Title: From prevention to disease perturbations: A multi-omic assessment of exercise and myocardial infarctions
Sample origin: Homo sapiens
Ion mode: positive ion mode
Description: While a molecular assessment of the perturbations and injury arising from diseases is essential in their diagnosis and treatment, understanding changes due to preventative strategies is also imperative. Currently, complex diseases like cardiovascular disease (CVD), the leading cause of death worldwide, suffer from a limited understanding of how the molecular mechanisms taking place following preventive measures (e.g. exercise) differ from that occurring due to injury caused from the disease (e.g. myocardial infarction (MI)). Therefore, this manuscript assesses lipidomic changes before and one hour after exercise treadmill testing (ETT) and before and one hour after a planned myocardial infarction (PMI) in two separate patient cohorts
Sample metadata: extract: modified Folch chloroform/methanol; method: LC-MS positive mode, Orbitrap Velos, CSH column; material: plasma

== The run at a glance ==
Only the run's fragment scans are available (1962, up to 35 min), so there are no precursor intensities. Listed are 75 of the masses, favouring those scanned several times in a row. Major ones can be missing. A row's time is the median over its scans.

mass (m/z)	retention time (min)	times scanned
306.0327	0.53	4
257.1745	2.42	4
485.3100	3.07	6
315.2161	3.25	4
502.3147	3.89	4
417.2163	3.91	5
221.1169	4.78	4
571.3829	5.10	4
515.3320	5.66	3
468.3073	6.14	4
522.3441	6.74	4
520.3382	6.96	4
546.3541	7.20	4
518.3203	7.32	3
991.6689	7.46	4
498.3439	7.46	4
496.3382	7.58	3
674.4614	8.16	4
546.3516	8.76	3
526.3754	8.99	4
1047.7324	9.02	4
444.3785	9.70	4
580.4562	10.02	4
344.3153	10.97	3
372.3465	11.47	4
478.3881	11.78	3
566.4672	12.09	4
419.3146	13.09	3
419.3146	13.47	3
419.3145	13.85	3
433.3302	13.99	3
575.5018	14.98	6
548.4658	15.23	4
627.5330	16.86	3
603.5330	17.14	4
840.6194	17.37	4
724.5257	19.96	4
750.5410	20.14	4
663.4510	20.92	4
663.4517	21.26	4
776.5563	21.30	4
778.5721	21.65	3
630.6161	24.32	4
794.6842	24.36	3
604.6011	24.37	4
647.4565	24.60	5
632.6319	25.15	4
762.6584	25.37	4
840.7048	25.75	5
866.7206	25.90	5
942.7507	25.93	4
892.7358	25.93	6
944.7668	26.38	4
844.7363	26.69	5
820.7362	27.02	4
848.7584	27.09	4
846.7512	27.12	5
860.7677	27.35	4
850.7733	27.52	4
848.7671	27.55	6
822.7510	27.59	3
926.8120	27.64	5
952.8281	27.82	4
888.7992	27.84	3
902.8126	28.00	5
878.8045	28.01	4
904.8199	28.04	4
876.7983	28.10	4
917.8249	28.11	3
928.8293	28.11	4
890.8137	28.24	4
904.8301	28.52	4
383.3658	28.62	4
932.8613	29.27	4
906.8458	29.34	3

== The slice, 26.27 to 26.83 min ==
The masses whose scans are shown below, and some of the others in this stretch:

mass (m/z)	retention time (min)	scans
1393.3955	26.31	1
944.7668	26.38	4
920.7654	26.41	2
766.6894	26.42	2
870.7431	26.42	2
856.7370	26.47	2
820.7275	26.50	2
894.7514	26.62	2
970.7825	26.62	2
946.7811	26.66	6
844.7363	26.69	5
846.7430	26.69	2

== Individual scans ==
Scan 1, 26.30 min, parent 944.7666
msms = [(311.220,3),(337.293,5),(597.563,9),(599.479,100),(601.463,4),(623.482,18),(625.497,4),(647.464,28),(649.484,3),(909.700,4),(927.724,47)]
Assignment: Composition C61H102NO6+; not identified further. A better scan would help confirm this.

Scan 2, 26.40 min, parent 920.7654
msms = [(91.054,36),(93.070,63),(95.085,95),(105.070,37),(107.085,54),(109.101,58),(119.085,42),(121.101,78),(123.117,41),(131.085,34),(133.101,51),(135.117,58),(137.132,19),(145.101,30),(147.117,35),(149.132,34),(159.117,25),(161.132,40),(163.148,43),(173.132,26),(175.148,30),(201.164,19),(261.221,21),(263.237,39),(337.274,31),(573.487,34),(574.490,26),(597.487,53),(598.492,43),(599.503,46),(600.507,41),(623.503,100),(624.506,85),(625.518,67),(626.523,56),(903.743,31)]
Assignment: [M+NH4]+ of TG 56:8, C59H98O6 (rule-based lipid annotation).
Annotated peaks:
903.743 = C59H99O6+
625.518 = C41H69O4+
623.503 = C41H67O4+
599.503 = C39H67O4+
597.487 = C39H65O4+
573.487 = C37H65O4+
337.274 = C21H37O3+
263.237 = C18H31O+
261.221 = C18H29O+
201.164 = C15H21+
175.148 = C13H19+
173.132 = C13H17+
163.148 = C12H19+
161.132 = C12H17+
159.117 = C12H15+
149.132 = C11H17+
147.117 = C11H15+
145.101 = C11H13+
137.132 = C10H17+
135.117 = C10H15+
133.101 = C10H13+
131.085 = C10H11+
123.117 = C9H15+
121.101 = C9H13+
119.085 = C9H11+
109.101 = C8H13+
107.085 = C8H11+
105.070 = C8H9+
95.085 = C7H11+
93.070 = C7H9+
91.054 = C7H7+

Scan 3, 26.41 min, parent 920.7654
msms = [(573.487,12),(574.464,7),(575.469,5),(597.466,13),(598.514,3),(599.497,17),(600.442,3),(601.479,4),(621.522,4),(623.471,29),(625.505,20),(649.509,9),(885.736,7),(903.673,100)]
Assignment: Best ion formula, uncertain: C59H102NO6+. Much of the strong signal is not assigned to this ion.

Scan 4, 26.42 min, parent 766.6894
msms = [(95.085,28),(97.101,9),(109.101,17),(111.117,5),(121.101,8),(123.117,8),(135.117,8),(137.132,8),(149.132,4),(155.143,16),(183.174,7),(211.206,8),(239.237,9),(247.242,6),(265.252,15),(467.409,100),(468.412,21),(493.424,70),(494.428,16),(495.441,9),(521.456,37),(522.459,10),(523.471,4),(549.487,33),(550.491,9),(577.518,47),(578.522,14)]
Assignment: triacylglycerol; TG 44:1; C47H88O6; [M+NH4]+.
Annotated peaks:
577.518 = C37H69O4+
549.487 = C35H65O4+
523.471 = C33H63O4+
521.456 = C33H61O4+
495.441 = C31H59O4+
493.424 = C31H57O4+
467.409 = C29H55O4+
265.252 = C18H33O+
247.242 = C18H31+
239.237 = C16H31O+
211.206 = C14H27O+
183.174 = C12H23O+
155.143 = C10H19O+
149.132 = C11H17+
137.132 = C10H17+
135.117 = C10H15+
123.117 = C9H15+
121.101 = C9H13+
111.117 = C8H15+
109.101 = C8H13+
97.101 = C7H13+
95.085 = C7H11+

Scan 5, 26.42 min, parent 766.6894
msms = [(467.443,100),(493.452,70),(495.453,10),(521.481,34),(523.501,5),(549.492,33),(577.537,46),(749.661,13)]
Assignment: Composition C47H92NO6+; not identified further.

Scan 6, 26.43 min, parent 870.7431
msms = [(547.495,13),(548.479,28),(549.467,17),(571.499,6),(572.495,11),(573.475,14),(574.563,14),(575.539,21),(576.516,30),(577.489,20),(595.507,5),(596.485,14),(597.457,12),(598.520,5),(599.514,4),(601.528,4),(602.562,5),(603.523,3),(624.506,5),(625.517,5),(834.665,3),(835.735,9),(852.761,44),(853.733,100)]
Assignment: Best ion formula, uncertain: C55H98NO6+. The selected precursor is its M+2 isotope peak.

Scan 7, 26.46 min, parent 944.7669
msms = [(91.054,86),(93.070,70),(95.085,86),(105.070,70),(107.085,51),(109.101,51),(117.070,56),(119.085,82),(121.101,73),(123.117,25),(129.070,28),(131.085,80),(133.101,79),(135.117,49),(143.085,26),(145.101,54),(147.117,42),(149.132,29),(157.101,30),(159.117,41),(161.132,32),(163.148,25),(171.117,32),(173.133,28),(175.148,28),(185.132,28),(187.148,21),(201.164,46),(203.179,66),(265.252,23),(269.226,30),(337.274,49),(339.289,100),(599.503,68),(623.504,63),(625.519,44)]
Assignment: Lipid: TG 58:10 (C61H98O6, [M+NH4]+).
Annotated peaks:
625.519 = C41H69O4+
623.504 = C41H67O4+
599.503 = C39H67O4+
339.289 = C21H39O3+
337.274 = C21H37O3+
269.226 = C20H29+
265.252 = C18H33O+
203.179 = C15H23+
201.164 = C15H21+
187.148 = C14H19+
185.132 = C14H17+
175.148 = C13H19+
173.133 = C13H17+
171.117 = C13H15+
163.148 = C12H19+
161.132 = C12H17+
159.117 = C12H15+
157.101 = C12H13+
149.132 = C11H17+
147.117 = C11H15+
145.101 = C11H13+
143.085 = C11H11+
135.117 = C10H15+
133.101 = C10H13+
131.085 = C10H11+
129.070 = C10H9+
123.117 = C9H15+
121.101 = C9H13+
119.085 = C9H11+
117.070 = C9H9+
109.101 = C8H13+
107.085 = C8H11+
105.070 = C8H9+
95.085 = C7H11+
93.070 = C7H9+
91.054 = C7H7+

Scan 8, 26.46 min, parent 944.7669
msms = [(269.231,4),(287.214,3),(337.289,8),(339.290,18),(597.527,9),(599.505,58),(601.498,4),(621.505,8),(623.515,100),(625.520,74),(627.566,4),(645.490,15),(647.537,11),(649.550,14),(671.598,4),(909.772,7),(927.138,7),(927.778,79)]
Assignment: Composition C61H102NO6+; not identified further.

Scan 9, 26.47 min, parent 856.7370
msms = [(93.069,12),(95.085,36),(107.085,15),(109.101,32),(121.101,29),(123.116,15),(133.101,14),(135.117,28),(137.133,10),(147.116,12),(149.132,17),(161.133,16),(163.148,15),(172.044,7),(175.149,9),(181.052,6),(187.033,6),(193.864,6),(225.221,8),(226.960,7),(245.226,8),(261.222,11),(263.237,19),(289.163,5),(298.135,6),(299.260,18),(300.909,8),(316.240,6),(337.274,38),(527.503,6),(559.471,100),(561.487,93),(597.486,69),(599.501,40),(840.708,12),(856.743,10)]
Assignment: triacylglycerol; TG 51:5; C54H94O6; [M+NH4]+.
Annotated peaks:
856.743 = precursor
840.708 = C53H94NO6+
599.501 = C39H67O4+
597.486 = C39H65O4+
561.487 = C36H65O4+
559.471 = C36H63O4+
527.503 = C33H67O4+
337.274 = C21H37O3+
299.260 = C21H33N+•
289.163 = C14H25O6+
263.237 = C18H31O+
261.222 = C18H29O+
245.226 = C18H29+
225.221 = C15H29O+
175.149 = C13H19+
163.148 = C12H19+
161.133 = C12H17+
149.132 = C11H17+
147.116 = C11H15+
137.133 = C10H17+
135.117 = C10H15+
133.101 = C10H13+
123.116 = C9H15+
121.101 = C9H13+
109.101 = C8H13+
107.085 = C8H11+
95.085 = C7H11+
93.069 = C7H9+

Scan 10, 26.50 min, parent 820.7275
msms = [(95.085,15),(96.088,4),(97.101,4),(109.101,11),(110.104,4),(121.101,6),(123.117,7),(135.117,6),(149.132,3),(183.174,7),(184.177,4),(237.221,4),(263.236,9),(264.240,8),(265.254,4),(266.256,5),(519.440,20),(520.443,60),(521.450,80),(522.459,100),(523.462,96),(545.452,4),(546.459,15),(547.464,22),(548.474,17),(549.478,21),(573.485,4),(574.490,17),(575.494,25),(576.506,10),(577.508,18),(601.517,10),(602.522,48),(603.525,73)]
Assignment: Best ion formula, uncertain: C51H96NO6+. The selected precursor is its M+2 isotope peak.

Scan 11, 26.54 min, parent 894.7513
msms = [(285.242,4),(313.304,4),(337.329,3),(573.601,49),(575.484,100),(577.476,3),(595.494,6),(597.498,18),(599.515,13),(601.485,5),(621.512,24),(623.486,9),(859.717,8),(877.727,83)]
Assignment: Composition C57H100NO6+; not identified further.

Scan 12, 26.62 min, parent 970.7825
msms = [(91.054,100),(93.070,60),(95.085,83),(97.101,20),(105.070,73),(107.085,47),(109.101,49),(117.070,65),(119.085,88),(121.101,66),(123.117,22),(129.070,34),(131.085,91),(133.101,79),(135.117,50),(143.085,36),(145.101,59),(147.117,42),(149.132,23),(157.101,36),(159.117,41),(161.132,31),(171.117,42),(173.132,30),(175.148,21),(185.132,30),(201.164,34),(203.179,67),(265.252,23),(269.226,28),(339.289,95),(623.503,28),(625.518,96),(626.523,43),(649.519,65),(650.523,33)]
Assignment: Level 3: TG 60:11 | C63H100O6 | [M+NH4]+.
Annotated peaks:
649.519 = C43H69O4+
625.518 = C41H69O4+
623.503 = C41H67O4+
339.289 = C21H39O3+
269.226 = C20H29+
265.252 = C18H33O+
203.179 = C15H23+
201.164 = C15H21+
185.132 = C14H17+
175.148 = C13H19+
173.132 = C13H17+
171.117 = C13H15+
161.132 = C12H17+
159.117 = C12H15+
157.101 = C12H13+
149.132 = C11H17+
147.117 = C11H15+
145.101 = C11H13+
143.085 = C11H11+
135.117 = C10H15+
133.101 = C10H13+
131.085 = C10H11+
129.070 = C10H9+
123.117 = C9H15+
121.101 = C9H13+
119.085 = C9H11+
117.070 = C9H9+
109.101 = C8H13+
107.085 = C8H11+
105.070 = C8H9+
97.101 = C7H13+
95.085 = C7H11+
93.070 = C7H9+
91.054 = C7H7+

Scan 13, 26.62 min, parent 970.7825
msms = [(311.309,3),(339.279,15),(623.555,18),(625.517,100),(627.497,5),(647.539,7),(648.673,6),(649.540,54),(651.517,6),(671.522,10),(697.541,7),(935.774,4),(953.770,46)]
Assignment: Likely formula C63H100O6 ([M+NH4]+, ion C63H104NO6+). A better scan would help confirm this. Estimated probability 0.93.
Annotated peaks:
697.541 = C44H73O6+
671.522 = C42H71O6+
649.540 = C40H73O6+
647.539 = C44H71O3+
627.497 = C40H67O5+
625.517 = C41H69O4+
623.555 = C46H71+

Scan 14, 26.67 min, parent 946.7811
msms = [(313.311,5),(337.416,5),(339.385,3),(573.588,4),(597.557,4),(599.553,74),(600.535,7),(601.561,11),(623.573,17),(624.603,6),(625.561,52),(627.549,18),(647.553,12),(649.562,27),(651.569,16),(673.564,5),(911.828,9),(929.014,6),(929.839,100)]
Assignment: Best ion formula, uncertain: C61H104NO6+. Estimated probability 0.76. Class: Glycerolipids.
Annotated peaks:
651.569 = C44H75O3+
649.562 = C40H75NO5+•
627.549 = C45H71O+
623.573 = C43H75O2+
600.535 = C39H70NO3+
599.553 = C44H71+
313.311 = C20H41O2+

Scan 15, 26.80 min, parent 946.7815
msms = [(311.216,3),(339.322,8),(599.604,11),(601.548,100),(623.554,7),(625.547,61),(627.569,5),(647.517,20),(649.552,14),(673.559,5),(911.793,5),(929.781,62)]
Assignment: Composition C61H104NO6+; not identified further. A better scan would help confirm this.

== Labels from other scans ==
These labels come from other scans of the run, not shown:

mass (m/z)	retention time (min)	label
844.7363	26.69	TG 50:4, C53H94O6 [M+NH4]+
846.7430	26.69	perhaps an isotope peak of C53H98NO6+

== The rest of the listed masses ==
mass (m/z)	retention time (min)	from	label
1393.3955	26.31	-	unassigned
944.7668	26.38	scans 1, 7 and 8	TG 58:10, C61H98O6 [M+NH4]+
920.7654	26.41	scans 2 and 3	TG 56:8, C59H98O6 [M+NH4]+
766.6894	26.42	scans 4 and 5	TG 44:1, C47H88O6 [M+NH4]+
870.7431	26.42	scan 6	perhaps an isotope peak of C55H98NO6+
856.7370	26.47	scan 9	TG 51:5, C54H94O6 [M+NH4]+
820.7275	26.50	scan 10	perhaps an isotope peak of C51H96NO6+
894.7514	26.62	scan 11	probably C57H100NO6+
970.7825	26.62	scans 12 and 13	TG 60:11, C63H100O6 [M+NH4]+
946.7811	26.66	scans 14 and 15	tentatively C61H104NO6+